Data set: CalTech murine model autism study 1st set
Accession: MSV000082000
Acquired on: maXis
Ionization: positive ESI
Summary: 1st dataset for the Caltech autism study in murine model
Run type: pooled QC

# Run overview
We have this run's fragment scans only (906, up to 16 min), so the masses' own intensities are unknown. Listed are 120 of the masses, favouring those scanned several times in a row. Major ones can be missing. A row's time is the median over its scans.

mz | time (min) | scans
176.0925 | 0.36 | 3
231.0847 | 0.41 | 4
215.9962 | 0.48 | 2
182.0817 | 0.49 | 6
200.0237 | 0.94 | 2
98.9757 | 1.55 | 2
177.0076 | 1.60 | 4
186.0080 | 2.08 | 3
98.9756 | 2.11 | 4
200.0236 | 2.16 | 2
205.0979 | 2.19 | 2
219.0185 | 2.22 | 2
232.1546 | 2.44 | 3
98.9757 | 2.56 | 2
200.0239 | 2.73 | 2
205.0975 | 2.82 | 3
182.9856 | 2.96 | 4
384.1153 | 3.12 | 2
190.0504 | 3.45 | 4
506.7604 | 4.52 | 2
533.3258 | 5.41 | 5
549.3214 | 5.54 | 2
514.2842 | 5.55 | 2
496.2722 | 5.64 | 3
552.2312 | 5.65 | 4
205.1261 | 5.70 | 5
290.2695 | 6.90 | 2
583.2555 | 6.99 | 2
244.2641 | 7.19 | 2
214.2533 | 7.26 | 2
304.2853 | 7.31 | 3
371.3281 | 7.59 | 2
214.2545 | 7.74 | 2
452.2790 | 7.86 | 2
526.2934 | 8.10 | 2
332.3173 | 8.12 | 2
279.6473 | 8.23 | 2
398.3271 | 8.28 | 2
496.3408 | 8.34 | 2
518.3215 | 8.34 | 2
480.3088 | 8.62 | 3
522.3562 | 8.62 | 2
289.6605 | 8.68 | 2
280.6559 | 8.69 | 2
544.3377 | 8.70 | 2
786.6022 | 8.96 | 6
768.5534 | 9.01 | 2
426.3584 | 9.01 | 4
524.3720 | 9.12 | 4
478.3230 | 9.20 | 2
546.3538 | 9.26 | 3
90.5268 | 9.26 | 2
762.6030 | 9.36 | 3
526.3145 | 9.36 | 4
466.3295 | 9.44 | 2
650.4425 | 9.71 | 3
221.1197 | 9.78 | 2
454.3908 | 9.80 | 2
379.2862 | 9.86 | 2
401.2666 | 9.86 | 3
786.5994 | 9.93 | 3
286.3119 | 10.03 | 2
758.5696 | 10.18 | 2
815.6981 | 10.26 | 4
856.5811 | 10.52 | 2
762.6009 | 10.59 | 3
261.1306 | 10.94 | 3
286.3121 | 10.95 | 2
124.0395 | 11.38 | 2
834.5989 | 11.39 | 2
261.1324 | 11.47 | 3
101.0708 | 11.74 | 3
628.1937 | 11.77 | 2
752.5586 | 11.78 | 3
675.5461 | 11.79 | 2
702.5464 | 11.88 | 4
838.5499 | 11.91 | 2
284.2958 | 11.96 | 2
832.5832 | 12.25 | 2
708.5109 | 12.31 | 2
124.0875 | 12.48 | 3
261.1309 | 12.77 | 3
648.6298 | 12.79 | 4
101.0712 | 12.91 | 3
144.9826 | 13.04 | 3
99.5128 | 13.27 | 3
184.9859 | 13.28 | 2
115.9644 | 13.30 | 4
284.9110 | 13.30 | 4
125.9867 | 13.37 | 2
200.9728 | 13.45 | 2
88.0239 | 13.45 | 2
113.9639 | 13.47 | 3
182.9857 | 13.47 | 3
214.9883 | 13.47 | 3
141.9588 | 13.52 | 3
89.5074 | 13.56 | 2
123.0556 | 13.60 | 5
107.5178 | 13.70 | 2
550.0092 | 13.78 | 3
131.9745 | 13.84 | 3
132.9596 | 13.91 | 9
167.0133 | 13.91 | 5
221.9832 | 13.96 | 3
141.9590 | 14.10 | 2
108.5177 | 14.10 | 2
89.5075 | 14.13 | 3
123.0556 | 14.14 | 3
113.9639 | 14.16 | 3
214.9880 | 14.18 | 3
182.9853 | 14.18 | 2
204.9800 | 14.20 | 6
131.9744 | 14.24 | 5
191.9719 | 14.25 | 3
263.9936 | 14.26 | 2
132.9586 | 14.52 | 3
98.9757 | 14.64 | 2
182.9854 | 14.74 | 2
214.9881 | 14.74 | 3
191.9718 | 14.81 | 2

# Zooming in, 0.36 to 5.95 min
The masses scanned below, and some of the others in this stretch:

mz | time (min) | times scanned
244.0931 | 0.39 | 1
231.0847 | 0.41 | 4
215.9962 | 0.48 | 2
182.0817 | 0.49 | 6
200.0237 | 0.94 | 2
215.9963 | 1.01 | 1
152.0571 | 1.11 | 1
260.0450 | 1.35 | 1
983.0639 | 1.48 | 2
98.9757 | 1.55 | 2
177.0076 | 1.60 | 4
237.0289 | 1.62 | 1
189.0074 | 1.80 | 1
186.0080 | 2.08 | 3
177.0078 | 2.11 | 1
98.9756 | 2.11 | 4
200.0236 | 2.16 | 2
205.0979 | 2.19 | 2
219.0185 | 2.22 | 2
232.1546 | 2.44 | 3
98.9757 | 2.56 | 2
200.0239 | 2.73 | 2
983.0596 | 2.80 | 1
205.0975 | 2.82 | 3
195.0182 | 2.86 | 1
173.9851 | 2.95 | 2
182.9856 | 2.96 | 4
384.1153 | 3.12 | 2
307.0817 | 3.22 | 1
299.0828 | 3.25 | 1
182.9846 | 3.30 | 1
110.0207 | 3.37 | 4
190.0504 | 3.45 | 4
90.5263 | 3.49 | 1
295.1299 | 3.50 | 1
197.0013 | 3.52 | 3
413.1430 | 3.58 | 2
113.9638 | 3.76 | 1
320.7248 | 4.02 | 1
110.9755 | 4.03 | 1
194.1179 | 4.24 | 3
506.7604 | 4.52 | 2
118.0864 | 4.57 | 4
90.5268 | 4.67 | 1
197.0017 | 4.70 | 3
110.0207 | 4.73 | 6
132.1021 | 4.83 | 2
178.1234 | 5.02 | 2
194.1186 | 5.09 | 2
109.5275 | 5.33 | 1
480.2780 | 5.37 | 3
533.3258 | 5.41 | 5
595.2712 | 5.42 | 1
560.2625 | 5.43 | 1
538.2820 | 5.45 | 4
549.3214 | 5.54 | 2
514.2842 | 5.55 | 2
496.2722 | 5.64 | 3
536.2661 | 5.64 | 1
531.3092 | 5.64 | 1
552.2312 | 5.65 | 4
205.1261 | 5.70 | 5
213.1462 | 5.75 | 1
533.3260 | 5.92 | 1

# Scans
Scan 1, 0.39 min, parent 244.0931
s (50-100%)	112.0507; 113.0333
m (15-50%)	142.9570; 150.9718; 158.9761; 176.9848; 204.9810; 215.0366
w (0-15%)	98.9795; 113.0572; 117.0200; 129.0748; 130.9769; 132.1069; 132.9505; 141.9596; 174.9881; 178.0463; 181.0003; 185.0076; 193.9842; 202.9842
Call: Best ion formula, uncertain: C9H14N3O5+. Some main peaks are unassigned, so the spectrum may be mixed.

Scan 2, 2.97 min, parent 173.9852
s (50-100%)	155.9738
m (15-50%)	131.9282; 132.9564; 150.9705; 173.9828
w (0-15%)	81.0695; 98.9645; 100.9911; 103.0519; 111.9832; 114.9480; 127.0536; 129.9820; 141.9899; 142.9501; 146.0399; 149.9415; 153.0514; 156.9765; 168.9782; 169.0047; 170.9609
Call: Ion C5H4NO4S+, likely [M+H]+ of C5H3NO4S; structure open. Estimated probability 0.92.

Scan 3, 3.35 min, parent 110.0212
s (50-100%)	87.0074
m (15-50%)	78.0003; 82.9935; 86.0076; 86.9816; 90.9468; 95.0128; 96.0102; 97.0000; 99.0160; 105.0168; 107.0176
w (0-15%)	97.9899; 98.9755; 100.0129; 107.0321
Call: No formula scored well. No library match.

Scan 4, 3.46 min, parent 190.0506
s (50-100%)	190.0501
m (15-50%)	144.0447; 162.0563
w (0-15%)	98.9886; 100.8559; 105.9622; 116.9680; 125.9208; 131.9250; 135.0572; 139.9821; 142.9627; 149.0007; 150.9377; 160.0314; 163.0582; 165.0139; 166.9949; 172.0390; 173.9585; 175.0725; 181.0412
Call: Composition C10H8NO3+; not identified further. A better scan would help confirm this.

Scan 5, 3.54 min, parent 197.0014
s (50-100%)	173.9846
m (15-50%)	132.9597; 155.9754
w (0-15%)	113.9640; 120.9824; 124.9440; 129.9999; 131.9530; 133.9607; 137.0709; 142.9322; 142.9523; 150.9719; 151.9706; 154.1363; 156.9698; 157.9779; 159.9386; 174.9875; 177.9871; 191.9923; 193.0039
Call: Likely inorganic or metal-containing ion. Estimated probability 0.80.

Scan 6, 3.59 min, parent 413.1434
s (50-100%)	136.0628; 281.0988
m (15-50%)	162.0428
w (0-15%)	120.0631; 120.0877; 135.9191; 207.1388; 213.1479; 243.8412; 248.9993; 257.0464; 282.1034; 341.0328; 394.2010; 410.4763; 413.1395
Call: [M+H]+ of C15H20N6O8; best candidate, uncertain: N6-Threonylcarbamoyladenosine, CC(O)C(NC(=O)Nc1ncnc2c1ncn2C1OC(CO)C(O)C1O)C(=O)O. Estimated probability 0.53. Likely class: Purine nucleosides.
Structure candidates for C15H20N6O8 [M+H]+, most likely first:
- N6-Threonylcarbamoyladenosine, CC(O)C(NC(=O)Nc1ncnc2c1ncn2C1OC(CO)C(O)C1O)C(=O)O, p=0.53
- none of these, p=0.47
Peak formulas, by exact mass:
- m/z 136.0628 C7H8N2O+•
- m/z 162.0428 C8H6N2O2+•
- m/z 281.0988 C10H13N6O4+ loss of C5H8O4
- m/z 413.1395 C15H21N6O8+ precursor

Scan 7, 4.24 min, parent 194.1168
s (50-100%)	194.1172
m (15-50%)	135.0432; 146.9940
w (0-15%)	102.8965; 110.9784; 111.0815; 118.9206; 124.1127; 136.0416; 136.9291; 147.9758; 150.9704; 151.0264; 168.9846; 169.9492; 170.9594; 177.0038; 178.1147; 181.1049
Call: Best ion formula, uncertain: C11H16NO2+. A better scan would help confirm this.

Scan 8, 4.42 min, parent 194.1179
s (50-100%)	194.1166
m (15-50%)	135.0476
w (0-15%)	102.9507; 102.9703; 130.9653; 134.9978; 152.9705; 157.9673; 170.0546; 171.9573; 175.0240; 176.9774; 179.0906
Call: Best ion formula, uncertain: C11H16NO2+. A better scan would help confirm this.

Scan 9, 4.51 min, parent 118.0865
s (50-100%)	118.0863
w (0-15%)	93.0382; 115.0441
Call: Best ion formula, uncertain: C5H12NO2+. A better scan would help confirm this.

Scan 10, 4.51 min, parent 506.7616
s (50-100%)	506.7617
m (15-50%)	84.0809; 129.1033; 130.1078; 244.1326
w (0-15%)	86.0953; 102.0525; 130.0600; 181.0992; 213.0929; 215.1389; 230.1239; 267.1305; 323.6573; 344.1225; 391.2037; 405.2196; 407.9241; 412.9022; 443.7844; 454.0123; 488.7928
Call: No formula scored well. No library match.

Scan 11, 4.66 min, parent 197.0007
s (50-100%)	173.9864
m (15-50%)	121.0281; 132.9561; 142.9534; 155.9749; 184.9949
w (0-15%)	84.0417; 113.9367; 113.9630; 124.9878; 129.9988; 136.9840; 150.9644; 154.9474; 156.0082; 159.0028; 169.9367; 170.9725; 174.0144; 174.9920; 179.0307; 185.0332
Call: Best ion formula, uncertain: C7H5N2O3S+. A better scan would help confirm this. Some main peaks are unassigned, so the spectrum may be mixed.

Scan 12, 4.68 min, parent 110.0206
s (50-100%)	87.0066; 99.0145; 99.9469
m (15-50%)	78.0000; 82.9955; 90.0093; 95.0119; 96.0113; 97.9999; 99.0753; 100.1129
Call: Likely inorganic or metal-containing ion. A better scan would help confirm this. Estimated probability 0.90.

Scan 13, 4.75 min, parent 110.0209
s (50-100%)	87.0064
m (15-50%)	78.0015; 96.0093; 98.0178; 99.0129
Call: Likely inorganic or metal-containing ion. A better scan would help confirm this. Estimated probability 0.89.

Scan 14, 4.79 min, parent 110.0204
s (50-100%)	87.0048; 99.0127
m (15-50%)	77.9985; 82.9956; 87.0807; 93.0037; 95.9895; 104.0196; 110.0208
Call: Likely inorganic or metal-containing ion. A better scan would help confirm this. Estimated probability 0.86.

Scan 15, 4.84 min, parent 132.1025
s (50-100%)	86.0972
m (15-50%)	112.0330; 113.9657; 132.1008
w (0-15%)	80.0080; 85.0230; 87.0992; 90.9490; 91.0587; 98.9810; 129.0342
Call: Ion C6H14NO2+, likely [M+H]+ of C6H13NO2; structure open. A better scan would help confirm this. Estimated probability 0.79.
Structure candidates for C6H13NO2 [M+H]+, most likely first:
- Leucine, CC(C)CC(N)C(=O)O, p=0.44
- Isoleucine, CCC(C)C(N)C(=O)O, p=0.05
- none of these, p=0.51
Peak formulas, by exact mass:
- m/z 86.0972 C5H12N+ loss of CH2O2
- m/z 132.1008 C6H14NO2+ precursor

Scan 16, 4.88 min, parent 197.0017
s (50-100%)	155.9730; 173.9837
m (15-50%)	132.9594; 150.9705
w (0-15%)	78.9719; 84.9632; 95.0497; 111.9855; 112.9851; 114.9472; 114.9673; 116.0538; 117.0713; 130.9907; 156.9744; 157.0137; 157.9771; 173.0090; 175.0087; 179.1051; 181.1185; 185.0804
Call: Likely inorganic or metal-containing ion. A better scan would help confirm this. Estimated probability 0.64.

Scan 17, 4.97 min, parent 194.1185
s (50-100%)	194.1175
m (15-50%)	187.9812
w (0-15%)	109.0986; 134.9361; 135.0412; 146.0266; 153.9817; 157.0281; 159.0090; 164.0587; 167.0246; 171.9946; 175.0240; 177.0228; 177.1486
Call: Best ion formula, uncertain: C11H16NO2+. A better scan would help confirm this.

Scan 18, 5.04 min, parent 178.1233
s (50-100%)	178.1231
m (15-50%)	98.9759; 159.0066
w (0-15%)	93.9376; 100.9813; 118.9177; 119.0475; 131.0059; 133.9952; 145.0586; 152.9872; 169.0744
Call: Best ion formula, uncertain: C11H16NO+. A better scan would help confirm this.

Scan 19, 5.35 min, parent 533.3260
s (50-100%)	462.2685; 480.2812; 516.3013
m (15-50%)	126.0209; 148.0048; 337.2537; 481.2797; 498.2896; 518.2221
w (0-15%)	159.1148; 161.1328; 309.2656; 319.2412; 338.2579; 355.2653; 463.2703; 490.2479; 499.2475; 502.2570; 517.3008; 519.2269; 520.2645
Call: Ion C26H49N2O7S+, likely [M+NH4]+ of C26H45NO7S; structure open. Estimated probability 0.97. Likely class: Steroids and steroid derivatives.
Structure candidates for C26H45NO7S [M+NH4]+, most likely first:
- taurohyocholic acid, CC(CCC(=O)NCCS(=O)(=O)O)C1CCC2C3C(O)C(O)C4CC(O)CCC4(C)C3CCC12C, p=0.18
- CC(CCC(=O)NCCS(=O)(=O)O)C1CCC2C3(O)CCC4CC(O)CCC4(C)C3CC(O)C12C, p=0.05
- none of these, p=0.77
Peak formulas, by exact mass:
- m/z 126.0209 C2H8NO3S+
- m/z 148.0048 C4H6NO3S+
- m/z 161.1328 C12H17+
- m/z 355.2653 C21H39O2S+ loss of C5H10N2O5
- m/z 462.2685 C26H40NO4S+
- m/z 498.2896 C26H44NO6S+ loss of H2O + NH3

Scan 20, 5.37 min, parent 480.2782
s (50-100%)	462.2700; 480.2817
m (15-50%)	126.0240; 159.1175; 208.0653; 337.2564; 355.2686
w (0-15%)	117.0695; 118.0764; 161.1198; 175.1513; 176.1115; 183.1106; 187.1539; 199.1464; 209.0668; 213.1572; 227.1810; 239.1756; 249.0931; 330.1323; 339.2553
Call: Appears at about the same time as scan 19, and the two masses fit one molecule, C26H45NO7S, as [M+NH4]+ there and [M+H-2H2O]+ here. From this scan alone: No formula scored well. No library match.

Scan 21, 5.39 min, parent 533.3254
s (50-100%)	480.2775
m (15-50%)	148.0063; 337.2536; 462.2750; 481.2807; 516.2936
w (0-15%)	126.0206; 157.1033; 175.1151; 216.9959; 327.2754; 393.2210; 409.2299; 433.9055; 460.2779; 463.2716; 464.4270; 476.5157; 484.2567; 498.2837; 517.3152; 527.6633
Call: Ion C26H49N2O7S+, likely [M+NH4]+ of C26H45NO7S; structure open. Estimated probability 0.97. Likely class: Steroids and steroid derivatives.
Structure candidates for C26H45NO7S [M+NH4]+, most likely first:
- CC(CCC(=O)NCCS(=O)(=O)O)C1CCC2C3(O)CCC4CC(O)CCC4(C)C3CC(O)C12C, p=0.24
- taurohyocholic acid, CC(CCC(=O)NCCS(=O)(=O)O)C1CCC2C3C(O)C(O)C4CC(O)CCC4(C)C3CCC12C, p=0.06
- CC(CC(O)C(=O)NCCS(=O)(=O)O)C1CCC2C3C(O)CC4CC(O)CCC4(C)C3CCC12C, p=0.05
- Taurocholic acid, CC(CCC(=O)NCCS(=O)(=O)O)C1CCC2C3C(O)CC4CC(O)CCC4(C)C3CC(O)C12C, p=0.05
- none of these, p=0.60
Peak formulas, by exact mass:
- m/z 148.0063 C4H6NO3S+
- m/z 157.1033 C9H17S+
- m/z 175.1151 C9H19OS+
- m/z 463.2716 C23H43O7S+ loss of C3H6N2
- m/z 480.2775 C26H42NO5S+ loss of 2 H2O + NH3
- m/z 498.2837 C26H44NO6S+ loss of H2O + NH3
- m/z 516.2936 C26H46NO7S+ loss of NH3

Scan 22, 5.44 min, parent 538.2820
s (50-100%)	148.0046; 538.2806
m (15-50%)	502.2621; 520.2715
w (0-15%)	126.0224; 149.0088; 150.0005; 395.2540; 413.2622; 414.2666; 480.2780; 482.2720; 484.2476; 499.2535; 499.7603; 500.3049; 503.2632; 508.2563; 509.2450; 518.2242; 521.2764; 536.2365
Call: Appears at about the same time as scan 19, and the two masses fit one molecule, C26H45NO7S, as [M+NH4]+ there and [M+Na]+ here. That would make the ion C26H45NNaO7S+.
Peak formulas, by exact mass:
- m/z 126.0224 C2H8NO3S+
- m/z 148.0046 C4H6NO3S+
- m/z 413.2622 C24H38NaO4+ loss of C2H7NO3S
- m/z 480.2780 C26H42NO5S+
- m/z 520.2715 C26H43NNaO6S+ loss of H2O
- m/z 538.2806 C26H45NNaO7S+ precursor

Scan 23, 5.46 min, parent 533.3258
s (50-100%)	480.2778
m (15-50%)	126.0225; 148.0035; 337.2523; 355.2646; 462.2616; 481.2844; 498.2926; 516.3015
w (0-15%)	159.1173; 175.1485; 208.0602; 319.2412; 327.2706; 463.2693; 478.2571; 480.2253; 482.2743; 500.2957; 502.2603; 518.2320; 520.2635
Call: Tentatively taurohyocholic acid, CC(CCC(=O)NCCS(=O)(=O)O)C1CCC2C3C(O)C(O)C4CC(O)CCC4(C)C3CCC12C or a related isomer (C26H45NO7S, [M+NH4]+). Estimated probability 0.55. Likely class: Steroids and steroid derivatives.
Structure candidates for C26H45NO7S [M+NH4]+, most likely first:
- taurohyocholic acid, CC(CCC(=O)NCCS(=O)(=O)O)C1CCC2C3C(O)C(O)C4CC(O)CCC4(C)C3CCC12C, p=0.14
- none of these, p=0.86
Peak formulas, by exact mass:
- m/z 126.0225 C2H8NO3S+
- m/z 159.1173 C12H15+
- m/z 175.1485 C13H19+
- m/z 208.0602 C10H10NO4+
- m/z 327.2706 C20H39OS+
- m/z 355.2646 C21H39O2S+ loss of C5H10N2O5
- m/z 463.2693 C23H43O7S+ loss of C3H6N2
- m/z 480.2778 C26H42NO5S+ loss of 2 H2O + NH3
- m/z 481.2844 C26H43NO5S+•

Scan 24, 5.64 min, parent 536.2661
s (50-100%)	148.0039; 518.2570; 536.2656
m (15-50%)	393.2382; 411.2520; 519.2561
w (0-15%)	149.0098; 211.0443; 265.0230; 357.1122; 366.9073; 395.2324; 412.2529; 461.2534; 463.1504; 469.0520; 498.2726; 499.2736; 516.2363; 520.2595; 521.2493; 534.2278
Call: Tentatively CC(CCC(=O)NCCS(=O)(=O)O)C1CCC2C3C(O)CC4CC(O)CCC4(C)C3CC(=O)C12C or a related isomer (C26H43NO7S, [M+Na]+). Estimated probability 0.59. Likely class: Steroids and steroid derivatives.
Peak formulas, by exact mass:
- m/z 148.0039 C2H7NNaO3S+
- m/z 536.2656 C26H43NNaO7S+ precursor

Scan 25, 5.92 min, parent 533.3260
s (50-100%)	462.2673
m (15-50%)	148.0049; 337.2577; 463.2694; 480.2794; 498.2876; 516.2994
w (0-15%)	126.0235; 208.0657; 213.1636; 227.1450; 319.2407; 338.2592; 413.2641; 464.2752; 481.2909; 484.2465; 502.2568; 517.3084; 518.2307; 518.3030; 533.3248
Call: [M+NH4]+ of C26H45NO7S. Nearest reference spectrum Taurocholic acid, CC(CCC(=O)NCCS(=O)(=O)O)C1CCC2C3C(O)CC4CC(O)CCC4(C)C3CC(O)C12C; the fit is partial, so an isomer is as likely.
Peak formulas, by exact mass:
- m/z 126.0235 C5H6N2S+•
- m/z 213.1636 C16H21+
- m/z 227.1450 C13H23OS+
- m/z 337.2577 C17H37O6+ loss of C9H12N2OS
- m/z 462.2673 C26H40NO4S+
- m/z 480.2794 C26H42NO5S+ loss of 2 H2O + NH3
- m/z 498.2876 C26H44NO6S+ loss of H2O + NH3
- m/z 516.2994 C26H46NO7S+ loss of NH3
- m/z 533.3248 C26H49N2O7S+ precursor

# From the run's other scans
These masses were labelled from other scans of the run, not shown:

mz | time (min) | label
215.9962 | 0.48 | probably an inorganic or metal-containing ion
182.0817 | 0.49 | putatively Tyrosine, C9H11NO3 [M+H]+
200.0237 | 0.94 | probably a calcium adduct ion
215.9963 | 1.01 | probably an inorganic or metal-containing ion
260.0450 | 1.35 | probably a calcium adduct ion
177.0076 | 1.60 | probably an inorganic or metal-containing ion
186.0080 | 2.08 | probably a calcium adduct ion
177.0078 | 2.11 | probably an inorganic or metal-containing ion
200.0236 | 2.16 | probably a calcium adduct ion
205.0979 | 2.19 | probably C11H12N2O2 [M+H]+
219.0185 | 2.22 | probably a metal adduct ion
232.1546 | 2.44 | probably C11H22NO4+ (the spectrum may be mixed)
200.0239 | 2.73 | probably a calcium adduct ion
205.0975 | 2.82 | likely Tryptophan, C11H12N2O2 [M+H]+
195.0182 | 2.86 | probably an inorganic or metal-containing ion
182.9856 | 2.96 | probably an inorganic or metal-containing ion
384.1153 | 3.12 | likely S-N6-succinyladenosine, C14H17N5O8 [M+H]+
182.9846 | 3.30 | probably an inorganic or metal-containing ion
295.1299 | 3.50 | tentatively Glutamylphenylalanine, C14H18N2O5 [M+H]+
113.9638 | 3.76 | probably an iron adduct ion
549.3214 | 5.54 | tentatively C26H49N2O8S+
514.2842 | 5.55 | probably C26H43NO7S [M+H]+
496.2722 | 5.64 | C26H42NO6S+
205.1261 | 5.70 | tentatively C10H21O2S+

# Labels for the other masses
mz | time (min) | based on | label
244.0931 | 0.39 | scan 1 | tentatively C9H14N3O5+ (the spectrum may be mixed)
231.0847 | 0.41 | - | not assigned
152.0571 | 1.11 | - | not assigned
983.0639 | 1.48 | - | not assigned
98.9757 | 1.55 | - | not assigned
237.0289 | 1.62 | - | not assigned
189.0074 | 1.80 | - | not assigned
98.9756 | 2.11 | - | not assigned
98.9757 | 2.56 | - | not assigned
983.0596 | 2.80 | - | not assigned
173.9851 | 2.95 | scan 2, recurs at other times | probably C5H3NO4S [M+H]+ (perhaps background, or a peak's tail)
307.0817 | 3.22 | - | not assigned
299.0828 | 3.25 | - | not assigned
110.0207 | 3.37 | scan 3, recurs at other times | not assigned (perhaps background, or a peak's tail)
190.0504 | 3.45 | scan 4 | probably C10H8NO3+
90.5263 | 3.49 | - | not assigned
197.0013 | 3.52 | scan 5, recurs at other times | probably an inorganic or metal-containing ion (perhaps background, or a peak's tail)
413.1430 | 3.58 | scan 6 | tentatively N6-Threonylcarbamoyladenosine, C15H20N6O8 [M+H]+
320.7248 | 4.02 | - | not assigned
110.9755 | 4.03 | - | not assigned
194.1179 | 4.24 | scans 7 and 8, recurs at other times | tentatively C11H16NO2+ (perhaps background, or a peak's tail)
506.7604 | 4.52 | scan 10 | not assigned
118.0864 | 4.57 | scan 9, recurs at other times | tentatively C5H12NO2+ (perhaps background, or a peak's tail)
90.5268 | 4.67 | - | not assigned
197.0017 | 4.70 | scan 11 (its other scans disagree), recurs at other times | tentatively C7H5N2O3S+ (the spectrum may be mixed) (perhaps background, or a peak's tail)
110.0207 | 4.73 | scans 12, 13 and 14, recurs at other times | probably an inorganic or metal-containing ion (perhaps background, or a peak's tail)
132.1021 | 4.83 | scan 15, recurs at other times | probably C6H13NO2 [M+H]+ (perhaps background, or a peak's tail)
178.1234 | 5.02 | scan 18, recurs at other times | tentatively C11H16NO+ (perhaps background, or a peak's tail)
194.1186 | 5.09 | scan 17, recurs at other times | tentatively C11H16NO2+ (perhaps background, or a peak's tail)
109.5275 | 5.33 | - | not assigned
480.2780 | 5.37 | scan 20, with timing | probably [M+H-2H2O]+ of the molecule that gives 533.3258 (tentatively taurohyocholic acid or an isomer)
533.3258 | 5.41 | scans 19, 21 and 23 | tentatively taurohyocholic acid or an isomer, C26H45NO7S [M+NH4]+
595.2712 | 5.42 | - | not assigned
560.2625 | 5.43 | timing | probably [M+2Na-H]+ of the molecule that gives 533.3258 (tentatively taurohyocholic acid or an isomer)
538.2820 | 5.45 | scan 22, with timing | probably [M+Na]+ of the molecule that gives 533.3258 (tentatively taurohyocholic acid or an isomer)
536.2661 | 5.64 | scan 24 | tentatively CC(CCC(=O)NCCS(=O)(=O)O)C1CCC2C3C(O)CC4CC(O)CCC4(C)C3CC(=O)C12C or an isomer, C26H43NO7S [M+Na]+
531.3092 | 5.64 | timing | probably [M+NH4]+ of the molecule that gives 536.2661 (C26H43NO7S)
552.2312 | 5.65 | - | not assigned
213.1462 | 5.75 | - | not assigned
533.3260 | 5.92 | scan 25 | tentatively Taurocholic acid or an isomer, C26H45NO7S [M+NH4]+

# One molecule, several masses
- At 5.41 min, 4 masses probably come from one molecule, tentatively taurohyocholic acid or an isomer (C26H45NO7S): 533.3258 [M+NH4]+, 538.2820 [M+Na]+, 480.2780 [M+H-2H2O]+ and 560.2625 [M+2Na-H]+.
- At 5.64 min, 2 masses probably come from one molecule, tentatively CC(CCC(=O)NCCS(=O)(=O)O)C1CCC2C3C(O)CC4CC(O)CCC4(C)C3CC(=O)C12C or an isomer (C26H43NO7S): 536.2661 [M+Na]+ and 531.3092 [M+NH4]+.